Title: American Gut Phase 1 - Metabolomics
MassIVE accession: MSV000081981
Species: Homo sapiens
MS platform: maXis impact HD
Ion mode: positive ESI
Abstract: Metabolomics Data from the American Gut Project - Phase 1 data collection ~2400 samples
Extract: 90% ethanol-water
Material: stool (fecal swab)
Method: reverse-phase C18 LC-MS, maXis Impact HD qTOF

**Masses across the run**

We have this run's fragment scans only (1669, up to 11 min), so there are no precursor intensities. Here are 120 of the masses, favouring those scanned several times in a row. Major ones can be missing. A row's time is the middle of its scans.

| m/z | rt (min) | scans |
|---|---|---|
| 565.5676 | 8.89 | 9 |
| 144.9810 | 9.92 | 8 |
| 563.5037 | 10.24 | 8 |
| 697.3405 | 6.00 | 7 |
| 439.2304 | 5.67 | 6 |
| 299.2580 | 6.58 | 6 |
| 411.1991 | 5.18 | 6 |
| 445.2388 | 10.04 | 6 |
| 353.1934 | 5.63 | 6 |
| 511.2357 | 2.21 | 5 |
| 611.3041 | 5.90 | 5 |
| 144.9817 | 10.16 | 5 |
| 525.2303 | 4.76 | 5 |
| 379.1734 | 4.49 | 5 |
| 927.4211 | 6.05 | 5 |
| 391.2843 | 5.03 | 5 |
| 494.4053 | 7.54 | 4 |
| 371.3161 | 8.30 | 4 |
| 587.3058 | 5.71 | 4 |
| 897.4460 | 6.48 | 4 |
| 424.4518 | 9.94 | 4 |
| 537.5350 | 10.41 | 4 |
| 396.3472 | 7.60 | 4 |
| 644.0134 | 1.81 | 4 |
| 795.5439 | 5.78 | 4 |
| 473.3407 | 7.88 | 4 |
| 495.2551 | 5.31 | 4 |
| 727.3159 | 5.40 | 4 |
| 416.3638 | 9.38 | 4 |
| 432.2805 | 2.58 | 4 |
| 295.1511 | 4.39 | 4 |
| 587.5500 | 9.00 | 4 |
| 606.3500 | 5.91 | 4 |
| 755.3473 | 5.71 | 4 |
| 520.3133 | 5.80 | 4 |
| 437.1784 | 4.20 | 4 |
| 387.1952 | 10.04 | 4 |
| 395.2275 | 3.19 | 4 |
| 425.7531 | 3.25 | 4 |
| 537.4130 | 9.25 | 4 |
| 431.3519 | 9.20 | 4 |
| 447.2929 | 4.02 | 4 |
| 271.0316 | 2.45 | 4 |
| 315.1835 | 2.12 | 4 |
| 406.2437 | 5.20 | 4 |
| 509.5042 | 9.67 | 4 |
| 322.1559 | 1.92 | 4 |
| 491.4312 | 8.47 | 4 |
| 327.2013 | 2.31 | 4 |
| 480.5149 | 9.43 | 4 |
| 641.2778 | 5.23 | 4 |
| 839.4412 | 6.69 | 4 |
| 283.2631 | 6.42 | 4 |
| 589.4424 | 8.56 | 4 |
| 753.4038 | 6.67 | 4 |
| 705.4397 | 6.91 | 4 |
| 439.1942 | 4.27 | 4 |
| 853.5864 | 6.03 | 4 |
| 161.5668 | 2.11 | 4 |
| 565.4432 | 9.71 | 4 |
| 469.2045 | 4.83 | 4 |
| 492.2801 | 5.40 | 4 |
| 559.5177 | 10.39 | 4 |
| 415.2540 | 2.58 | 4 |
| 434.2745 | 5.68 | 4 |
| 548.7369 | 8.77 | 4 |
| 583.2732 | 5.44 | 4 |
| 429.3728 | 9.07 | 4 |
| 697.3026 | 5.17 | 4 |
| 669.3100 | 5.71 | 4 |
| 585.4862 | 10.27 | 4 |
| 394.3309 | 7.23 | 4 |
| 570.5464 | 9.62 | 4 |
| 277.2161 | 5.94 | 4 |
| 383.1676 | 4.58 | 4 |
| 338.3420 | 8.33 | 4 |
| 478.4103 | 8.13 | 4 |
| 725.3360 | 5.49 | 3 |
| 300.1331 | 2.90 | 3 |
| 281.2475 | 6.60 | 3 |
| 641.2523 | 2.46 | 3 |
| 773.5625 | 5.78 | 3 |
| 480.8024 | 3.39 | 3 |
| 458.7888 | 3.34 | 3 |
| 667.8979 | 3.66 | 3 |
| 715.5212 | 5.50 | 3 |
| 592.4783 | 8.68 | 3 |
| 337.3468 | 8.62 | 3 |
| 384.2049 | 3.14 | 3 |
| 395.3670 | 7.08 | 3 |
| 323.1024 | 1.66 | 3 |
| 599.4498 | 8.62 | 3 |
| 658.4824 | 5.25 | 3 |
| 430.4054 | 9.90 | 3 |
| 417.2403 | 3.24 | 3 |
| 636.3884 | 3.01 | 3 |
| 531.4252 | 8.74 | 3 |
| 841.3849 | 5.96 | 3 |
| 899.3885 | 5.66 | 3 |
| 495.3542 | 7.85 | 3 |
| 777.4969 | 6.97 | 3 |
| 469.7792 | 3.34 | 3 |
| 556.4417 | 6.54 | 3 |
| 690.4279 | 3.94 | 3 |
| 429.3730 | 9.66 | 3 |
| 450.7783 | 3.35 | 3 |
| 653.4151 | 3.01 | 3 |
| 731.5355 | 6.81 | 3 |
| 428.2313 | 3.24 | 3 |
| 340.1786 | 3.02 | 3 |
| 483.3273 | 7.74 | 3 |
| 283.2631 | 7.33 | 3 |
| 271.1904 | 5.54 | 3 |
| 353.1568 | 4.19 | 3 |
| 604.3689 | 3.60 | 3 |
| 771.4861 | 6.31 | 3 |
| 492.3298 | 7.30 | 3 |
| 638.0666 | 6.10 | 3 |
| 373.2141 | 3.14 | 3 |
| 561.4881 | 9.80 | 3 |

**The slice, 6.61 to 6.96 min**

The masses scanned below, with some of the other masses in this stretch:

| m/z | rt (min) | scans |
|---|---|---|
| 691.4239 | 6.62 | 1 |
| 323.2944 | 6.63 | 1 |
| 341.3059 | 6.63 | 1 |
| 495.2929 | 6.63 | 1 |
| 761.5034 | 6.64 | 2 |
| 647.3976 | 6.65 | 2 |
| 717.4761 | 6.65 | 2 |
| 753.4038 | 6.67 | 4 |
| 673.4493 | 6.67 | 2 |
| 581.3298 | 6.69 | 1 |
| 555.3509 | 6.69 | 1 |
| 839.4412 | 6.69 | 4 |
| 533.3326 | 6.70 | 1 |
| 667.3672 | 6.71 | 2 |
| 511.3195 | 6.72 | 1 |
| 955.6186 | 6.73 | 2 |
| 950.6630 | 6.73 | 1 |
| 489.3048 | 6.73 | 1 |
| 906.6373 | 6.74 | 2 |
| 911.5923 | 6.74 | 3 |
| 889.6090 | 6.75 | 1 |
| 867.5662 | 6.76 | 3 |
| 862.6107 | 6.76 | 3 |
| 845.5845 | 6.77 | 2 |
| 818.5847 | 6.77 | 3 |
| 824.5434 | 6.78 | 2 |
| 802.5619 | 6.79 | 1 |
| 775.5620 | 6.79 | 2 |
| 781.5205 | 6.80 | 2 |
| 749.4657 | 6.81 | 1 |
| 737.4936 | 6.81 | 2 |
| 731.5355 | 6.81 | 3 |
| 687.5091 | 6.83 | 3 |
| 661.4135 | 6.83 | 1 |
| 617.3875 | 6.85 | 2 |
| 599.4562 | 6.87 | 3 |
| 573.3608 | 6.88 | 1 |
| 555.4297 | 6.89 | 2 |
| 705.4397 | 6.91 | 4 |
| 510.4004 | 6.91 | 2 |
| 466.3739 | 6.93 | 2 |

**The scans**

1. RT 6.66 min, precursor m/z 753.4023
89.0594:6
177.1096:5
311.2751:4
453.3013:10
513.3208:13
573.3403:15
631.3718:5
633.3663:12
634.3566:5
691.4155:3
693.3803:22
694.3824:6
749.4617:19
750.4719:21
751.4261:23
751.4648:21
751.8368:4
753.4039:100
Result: Precursor loses C2H4O2 to 693.3803, C6H12O6 to 573.3403. Fragments with one fitting formula: 89.0594 C4H9O2+. Possible markers: 89.0594 (polyethylene glycol unit). No confident formula. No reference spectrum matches.

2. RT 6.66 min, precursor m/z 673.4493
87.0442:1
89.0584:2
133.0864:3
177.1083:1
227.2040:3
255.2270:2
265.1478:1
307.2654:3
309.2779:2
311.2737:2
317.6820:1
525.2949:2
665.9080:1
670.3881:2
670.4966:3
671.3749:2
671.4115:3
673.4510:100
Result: Ion formula probably C36H65O11+. This scan alone may not settle the call.

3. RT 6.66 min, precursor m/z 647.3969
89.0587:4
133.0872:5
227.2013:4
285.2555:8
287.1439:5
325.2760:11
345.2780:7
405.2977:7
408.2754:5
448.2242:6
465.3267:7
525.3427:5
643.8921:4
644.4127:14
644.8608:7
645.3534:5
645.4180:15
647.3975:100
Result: Fragments with one fitting formula: 89.0587 C4H9O2+. Possible markers: 89.0587 (polyethylene glycol unit). No confident formula. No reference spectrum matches.

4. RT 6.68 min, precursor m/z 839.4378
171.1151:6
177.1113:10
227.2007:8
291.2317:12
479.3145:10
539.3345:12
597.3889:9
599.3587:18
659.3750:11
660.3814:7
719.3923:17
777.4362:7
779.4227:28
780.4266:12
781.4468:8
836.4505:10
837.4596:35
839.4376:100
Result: Ion formula probably C41H68NaO16+. This scan alone may not settle the call.
Fragment ions: m/z 227.2007 C14H27O2+ | m/z 291.2317 C19H31O2+ | m/z 479.3145 C29H44NaO4+ | m/z 539.3345 C31H48NaO6+ | m/z 599.3587 C33H52NaO8+ | m/z 659.3750 C35H56NaO10+ | m/z 660.3814 C35H57NaO10+• | m/z 777.4362 C40H66NaO13+ loss of CH2O3 | m/z 839.4376 precursor

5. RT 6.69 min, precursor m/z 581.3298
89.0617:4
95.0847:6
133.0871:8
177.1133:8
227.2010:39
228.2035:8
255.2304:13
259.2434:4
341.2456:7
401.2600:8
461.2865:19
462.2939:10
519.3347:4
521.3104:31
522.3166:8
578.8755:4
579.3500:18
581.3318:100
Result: Ion formula probably C31H49O10+. This scan alone may not settle the call.
Fragment ions: m/z 95.0847 C7H11+ | m/z 227.2010 C14H27O2+ | m/z 255.2304 C16H31O2+ | m/z 259.2434 C19H31+ | m/z 341.2456 C23H33O2+ | m/z 521.3104 C29H45O8+ loss of C2H4O2 | m/z 581.3318 precursor

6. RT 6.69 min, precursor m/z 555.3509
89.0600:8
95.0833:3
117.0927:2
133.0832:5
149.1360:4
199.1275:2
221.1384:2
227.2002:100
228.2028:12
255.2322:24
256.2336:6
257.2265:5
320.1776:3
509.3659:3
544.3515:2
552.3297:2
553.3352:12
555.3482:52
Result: Ion formula probably C26H47N6O7+. This spectrum alone may not be enough to confirm it.
Fragment ions: m/z 227.2002 C14H27O2+ | m/z 255.2322 C16H31O2+ | m/z 257.2265 C19H29+ | m/z 555.3482 precursor

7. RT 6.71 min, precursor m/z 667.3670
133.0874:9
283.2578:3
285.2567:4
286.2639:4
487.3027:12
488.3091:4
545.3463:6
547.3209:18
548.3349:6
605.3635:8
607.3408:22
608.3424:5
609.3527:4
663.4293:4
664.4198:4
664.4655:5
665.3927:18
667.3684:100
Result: Precursor loses C6H12O6 to 487.3027. No confident formula. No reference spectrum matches.

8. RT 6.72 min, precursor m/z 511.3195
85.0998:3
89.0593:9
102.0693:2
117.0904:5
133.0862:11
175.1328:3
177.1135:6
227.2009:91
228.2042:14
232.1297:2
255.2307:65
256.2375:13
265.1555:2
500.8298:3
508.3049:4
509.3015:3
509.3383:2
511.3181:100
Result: Fragments with one fitting formula: 89.0593 C4H9O2+. No confident formula. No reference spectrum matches.

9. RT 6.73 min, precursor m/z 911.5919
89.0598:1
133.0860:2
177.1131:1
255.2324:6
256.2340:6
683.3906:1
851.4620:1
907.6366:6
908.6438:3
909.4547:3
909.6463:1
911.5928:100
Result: Ion formula probably C44H88NaO17+.

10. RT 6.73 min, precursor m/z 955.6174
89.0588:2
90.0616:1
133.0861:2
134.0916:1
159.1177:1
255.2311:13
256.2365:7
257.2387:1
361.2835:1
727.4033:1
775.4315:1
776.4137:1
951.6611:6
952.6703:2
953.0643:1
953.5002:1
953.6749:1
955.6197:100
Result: Tentatively CCCCCCCCCCCCCC(=O)OCCOCCOCCOCCOCCOCCOCCOCCOCCOCCOCCOCCOCCOCCOCCOCCO or a related isomer (C46H92O18, [M+Na]+). Class: Fatty Acyls. This ion alone may not settle the call.
Fragment ions: m/z 89.0588 C4H9O2+ | m/z 159.1177 C12H15+ | m/z 255.2311 C16H31O2+ | m/z 955.6197 precursor

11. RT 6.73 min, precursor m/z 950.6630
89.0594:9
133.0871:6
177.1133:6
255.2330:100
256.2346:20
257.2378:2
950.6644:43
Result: Comes out with scan 10, and together they fit one molecule, C46H92O18, as [M+Na]+ there and [M+NH4]+ here. Likely CCCCCCCCCCCCCC(=O)OCCOCCOCCOCCOCCOCCOCCOCCOCCOCCOCCOCCOCCOCCOCCOCCO or a close isomer (C46H92O18, [M+NH4]+). Class: Fatty Acyls.
Fragment ions: m/z 89.0594 C4H9O2+ | m/z 255.2330 C16H31O2+ | m/z 950.6644 precursor

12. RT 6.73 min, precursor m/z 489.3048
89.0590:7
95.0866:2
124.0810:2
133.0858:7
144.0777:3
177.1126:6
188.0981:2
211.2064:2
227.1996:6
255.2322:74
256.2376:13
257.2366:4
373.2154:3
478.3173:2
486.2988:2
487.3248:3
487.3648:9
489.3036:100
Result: Ion formula probably C25H45O9+. This spectrum alone may not be enough to confirm it.
Fragment ions: m/z 89.0590 C4H9O2+ | m/z 227.1996 C14H27O2+ | m/z 255.2322 C16H31O2+ | m/z 489.3036 precursor

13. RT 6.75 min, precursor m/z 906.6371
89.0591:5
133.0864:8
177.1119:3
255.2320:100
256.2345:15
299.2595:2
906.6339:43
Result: Likely CCCCCCCCCCCCCC(=O)OCCOCCOCCOCCOCCOCCOCCOCCOCCOCCOCCOCCOCCOCCOCCO or a close isomer (C44H88O17, [M+NH4]+). Class: Fatty Acyls.
Fragment ions: m/z 89.0591 C4H9O2+ | m/z 255.2320 C16H31O2+ | m/z 906.6339 precursor

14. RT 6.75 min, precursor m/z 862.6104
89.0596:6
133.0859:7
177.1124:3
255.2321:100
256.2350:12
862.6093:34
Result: Likely CCCCCCCCCCCCCC(=O)OCCOCCOCCOCCOCCOCCOCCOCCOCCOCCOCCOCCOCCOCCO or a close isomer (C42H84O16, [M+NH4]+).
Fragment ions: m/z 89.0596 C4H9O2+ | m/z 255.2321 C16H31O2+ | m/z 862.6093 precursor

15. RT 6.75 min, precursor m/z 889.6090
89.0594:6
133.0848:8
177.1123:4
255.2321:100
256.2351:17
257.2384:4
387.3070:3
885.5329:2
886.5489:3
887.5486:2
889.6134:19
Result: Elutes with scan 13, and the two masses fit one molecule, C44H88O17, as [M+NH4]+ there and [M+H]+ here. Tentatively CCCCCCCCCCCCCC(=O)OCCOCCOCCOCCOCCOCCOCCOCCOCCOCCOCCOCCOCCOCCOCCO or a related isomer (C44H88O17, [M+H]+).
Fragment ions: m/z 89.0594 C4H9O2+ | m/z 255.2321 C16H31O2+ | m/z 889.6134 precursor

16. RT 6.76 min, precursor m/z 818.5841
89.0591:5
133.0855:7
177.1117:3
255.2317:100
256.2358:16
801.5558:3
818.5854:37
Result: Likely CCCCCCCCCCCCCC(=O)OCCOCCOCCOCCOCCOCCOCCOCCOCCOCCOCCOCCOCCO or a close isomer (C40H80O15, [M+NH4]+).
Fragment ions: m/z 89.0591 C4H9O2+ | m/z 255.2317 C16H31O2+ | m/z 818.5854 precursor

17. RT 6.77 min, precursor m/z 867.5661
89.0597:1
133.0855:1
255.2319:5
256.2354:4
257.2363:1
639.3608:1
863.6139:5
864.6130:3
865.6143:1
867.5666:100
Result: Elutes with scan 14, and the two masses fit one molecule, C42H84O16, as [M+NH4]+ there and [M+Na]+ here. That would make the ion C42H84NaO16+.

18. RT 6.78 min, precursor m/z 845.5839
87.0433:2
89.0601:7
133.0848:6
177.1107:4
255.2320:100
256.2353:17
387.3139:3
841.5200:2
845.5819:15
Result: Comes out with scan 14, and together they fit one molecule, C42H84O16, as [M+NH4]+ there and [M+H]+ here. Tentatively CCCCCCCCCCCCCC(=O)OCCOCCOCCOCCOCCOCCOCCOCCOCCOCCOCCOCCOCCOCCO or a related isomer (C42H84O16, [M+H]+).
Fragment ions: m/z 89.0601 C4H9O2+ | m/z 255.2320 C16H31O2+ | m/z 845.5819 precursor

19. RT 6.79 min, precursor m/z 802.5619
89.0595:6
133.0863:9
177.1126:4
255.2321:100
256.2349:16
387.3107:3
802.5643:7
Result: Fragments with one fitting formula: 89.0595 C4H9O2+. No confident formula. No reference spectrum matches.

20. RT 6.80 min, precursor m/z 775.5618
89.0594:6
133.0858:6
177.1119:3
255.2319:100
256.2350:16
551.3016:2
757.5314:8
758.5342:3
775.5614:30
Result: Ion formula probably C39H81O14+. What was isolated is the M+2 isotope of that ion.

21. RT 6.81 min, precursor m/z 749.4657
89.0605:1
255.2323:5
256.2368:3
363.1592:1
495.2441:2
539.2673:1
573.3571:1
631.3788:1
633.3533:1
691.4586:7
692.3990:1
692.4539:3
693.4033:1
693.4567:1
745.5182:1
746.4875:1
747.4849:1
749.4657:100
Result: Precursor loses C4H8 to 693.4033. Fragments with one fitting formula: 89.0605 C4H9O2+. No confident formula. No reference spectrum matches.

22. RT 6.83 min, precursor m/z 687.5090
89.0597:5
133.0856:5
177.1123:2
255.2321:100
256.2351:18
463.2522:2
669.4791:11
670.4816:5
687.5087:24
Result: Ion formula probably C35H73O12+. What was isolated is the M+2 isotope of that ion.

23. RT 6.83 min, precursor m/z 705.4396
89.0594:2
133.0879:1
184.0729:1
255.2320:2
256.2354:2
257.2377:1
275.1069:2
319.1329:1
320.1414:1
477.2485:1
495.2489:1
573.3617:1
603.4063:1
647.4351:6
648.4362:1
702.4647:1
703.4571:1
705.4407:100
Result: C34H66NaO13+; most likely C34H66O13 as [M+Na]+. No structure assigned. This scan alone may not settle the call.
Fragment ions: m/z 89.0594 C4H9O2+ | m/z 255.2320 C16H31O2+ | m/z 275.1069 C19H15O2+ | m/z 319.1329 C21H19O3+ | m/z 320.1414 C21H20O3+• | m/z 573.3617 C28H54NaO10+ | m/z 705.4407 precursor
Chance of each structure for C34H66O13 [M+Na]+: CCCCCCCCCCCCCC(=O)OCCOCCOCCOCCOCCOCCOCCOCCOCCOCC(=O)O (in silico): 0.17 | not listed: 0.83

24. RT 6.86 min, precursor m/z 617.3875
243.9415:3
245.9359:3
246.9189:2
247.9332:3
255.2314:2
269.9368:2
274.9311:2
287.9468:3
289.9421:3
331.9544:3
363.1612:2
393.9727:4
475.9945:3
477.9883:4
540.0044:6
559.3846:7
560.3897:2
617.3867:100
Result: Ion formula probably C30H58NaO11+. This scan alone may not settle the call.

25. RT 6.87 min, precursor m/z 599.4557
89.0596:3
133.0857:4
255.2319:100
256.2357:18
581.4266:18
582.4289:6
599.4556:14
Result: Ion formula probably C31H65O10+. What was isolated is the M+2 isotope of that ion.

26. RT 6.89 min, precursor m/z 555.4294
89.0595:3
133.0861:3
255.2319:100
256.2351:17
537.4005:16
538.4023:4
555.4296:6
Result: Ion formula probably C29H61O9+. What was isolated is the M+2 isotope of that ion.

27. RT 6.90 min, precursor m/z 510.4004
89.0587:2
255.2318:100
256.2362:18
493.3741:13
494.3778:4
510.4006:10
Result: Tentatively CCCCCCCCCCCCCC(=O)OCCOCCOCCOCCOCCOCCO or a related isomer (C26H52O8, [M+NH4]+). Class: Fatty Acyls.
Fragment ions: m/z 255.2318 C16H31O2+ | m/z 493.3741 C26H53O8+ loss of NH3 | m/z 510.4006 precursor

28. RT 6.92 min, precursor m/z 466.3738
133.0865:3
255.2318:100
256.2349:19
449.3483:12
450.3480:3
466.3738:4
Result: Tentatively CCCCCCCCCCCCCC(=O)OCCOCCOCCOCCOCCO or a related isomer (C24H48O7, [M+NH4]+). Class: Fatty Acyls.
Fragment ions: m/z 255.2318 C16H31O2+ | m/z 449.3483 C24H49O7+ loss of NH3 | m/z 466.3738 precursor

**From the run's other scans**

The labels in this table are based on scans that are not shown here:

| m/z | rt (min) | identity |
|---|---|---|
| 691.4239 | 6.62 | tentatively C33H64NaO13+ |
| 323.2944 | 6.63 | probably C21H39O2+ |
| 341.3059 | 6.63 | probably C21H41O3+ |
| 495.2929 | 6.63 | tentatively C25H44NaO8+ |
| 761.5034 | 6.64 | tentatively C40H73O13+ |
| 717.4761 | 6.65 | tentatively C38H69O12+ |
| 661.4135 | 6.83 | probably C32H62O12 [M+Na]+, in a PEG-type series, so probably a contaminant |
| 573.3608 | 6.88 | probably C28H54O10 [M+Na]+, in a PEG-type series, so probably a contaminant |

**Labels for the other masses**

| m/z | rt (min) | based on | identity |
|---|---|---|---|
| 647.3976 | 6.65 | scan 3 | not assigned |
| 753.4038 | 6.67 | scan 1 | not assigned |
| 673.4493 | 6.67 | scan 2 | tentatively C36H65O11+ |
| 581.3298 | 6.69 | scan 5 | tentatively C31H49O10+ |
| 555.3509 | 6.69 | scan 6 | tentatively C26H47N6O7+ |
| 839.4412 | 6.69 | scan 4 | tentatively C41H68NaO16+ |
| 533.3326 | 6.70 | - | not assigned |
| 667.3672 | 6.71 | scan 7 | not assigned |
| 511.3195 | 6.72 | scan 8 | not assigned |
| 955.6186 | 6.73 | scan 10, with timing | probably [M+Na]+ of the molecule that gives 950.6630 (C46H92O18), usually a lab contaminant |
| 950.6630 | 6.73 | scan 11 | likely CCCCCCCCCCCCCC(=O)OCCOCCOCCOCCOCCOCCOCCOCCOCCOCCOCCOCCOCCOCCOCCOCCO or an isomer, C46H92O18 [M+NH4]+, usually a lab contaminant |
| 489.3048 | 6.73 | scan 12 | tentatively C25H45O9+ |
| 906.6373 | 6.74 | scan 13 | likely CCCCCCCCCCCCCC(=O)OCCOCCOCCOCCOCCOCCOCCOCCOCCOCCOCCOCCOCCOCCOCCO or an isomer, C44H88O17 [M+NH4]+, usually a lab contaminant |
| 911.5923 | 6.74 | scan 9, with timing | probably [M+Na]+ of the molecule that gives 906.6373 (C44H88O17), usually a lab contaminant |
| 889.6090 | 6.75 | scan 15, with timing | probably [M+H]+ of the molecule that gives 906.6373 (C44H88O17), usually a lab contaminant |
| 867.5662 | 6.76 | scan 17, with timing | probably [M+Na]+ of the molecule that gives 862.6107 (C42H84O16), usually a lab contaminant |
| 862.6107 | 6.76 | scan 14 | likely CCCCCCCCCCCCCC(=O)OCCOCCOCCOCCOCCOCCOCCOCCOCCOCCOCCOCCOCCOCCO or an isomer, C42H84O16 [M+NH4]+, usually a lab contaminant |
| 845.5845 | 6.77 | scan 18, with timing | probably [M+H]+ of the molecule that gives 862.6107 (C42H84O16), usually a lab contaminant |
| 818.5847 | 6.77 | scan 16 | likely CCCCCCCCCCCCCC(=O)OCCOCCOCCOCCOCCOCCOCCOCCOCCOCCOCCOCCOCCO or an isomer, C40H80O15 [M+NH4]+, usually a lab contaminant |
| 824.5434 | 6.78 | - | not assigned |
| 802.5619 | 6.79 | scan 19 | not assigned |
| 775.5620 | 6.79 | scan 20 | perhaps an isotope peak of C39H81O14+ |
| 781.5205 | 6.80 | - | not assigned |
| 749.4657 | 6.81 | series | probably an ethoxylated polymer, one of a series with steps of C2H4O |
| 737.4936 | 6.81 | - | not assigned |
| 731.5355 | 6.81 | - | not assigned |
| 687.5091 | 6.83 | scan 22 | perhaps an isotope peak of C35H73O12+ |
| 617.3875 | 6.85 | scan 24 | tentatively C30H58NaO11+, in a PEG-type series, so probably a contaminant |
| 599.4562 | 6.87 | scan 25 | perhaps an isotope peak of C31H65O10+ |
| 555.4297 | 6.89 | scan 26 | perhaps an isotope peak of C29H61O9+ |
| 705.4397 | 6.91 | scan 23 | probably C34H66O13 [M+Na]+, in a PEG-type series, so probably a contaminant |
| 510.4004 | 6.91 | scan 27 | tentatively CCCCCCCCCCCCCC(=O)OCCOCCOCCOCCOCCOCCO or an isomer, C26H52O8 [M+NH4]+, usually a lab contaminant |
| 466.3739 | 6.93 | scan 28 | tentatively CCCCCCCCCCCCCC(=O)OCCOCCOCCOCCOCCO or an isomer, C24H48O7 [M+NH4]+, usually a lab contaminant |

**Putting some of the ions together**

- At 6.73 min, 2 masses probably come from one molecule, likely CCCCCCCCCCCCCC(=O)OCCOCCOCCOCCOCCOCCOCCOCCOCCOCCOCCOCCOCCOCCOCCOCCO or an isomer (C46H92O18), usually a lab contaminant: 950.6630 [M+NH4]+ and 955.6186 [M+Na]+.
- At 6.74 min, 3 masses probably come from one molecule, likely CCCCCCCCCCCCCC(=O)OCCOCCOCCOCCOCCOCCOCCOCCOCCOCCOCCOCCOCCOCCOCCO or an isomer (C44H88O17), usually a lab contaminant: 906.6373 [M+NH4]+, 889.6090 [M+H]+ and 911.5923 [M+Na]+.
- At 6.76 min, 3 masses probably come from one molecule, likely CCCCCCCCCCCCCC(=O)OCCOCCOCCOCCOCCOCCOCCOCCOCCOCCOCCOCCOCCOCCO or an isomer (C42H84O16), usually a lab contaminant: 862.6107 [M+NH4]+, 845.5845 [M+H]+ and 867.5662 [M+Na]+.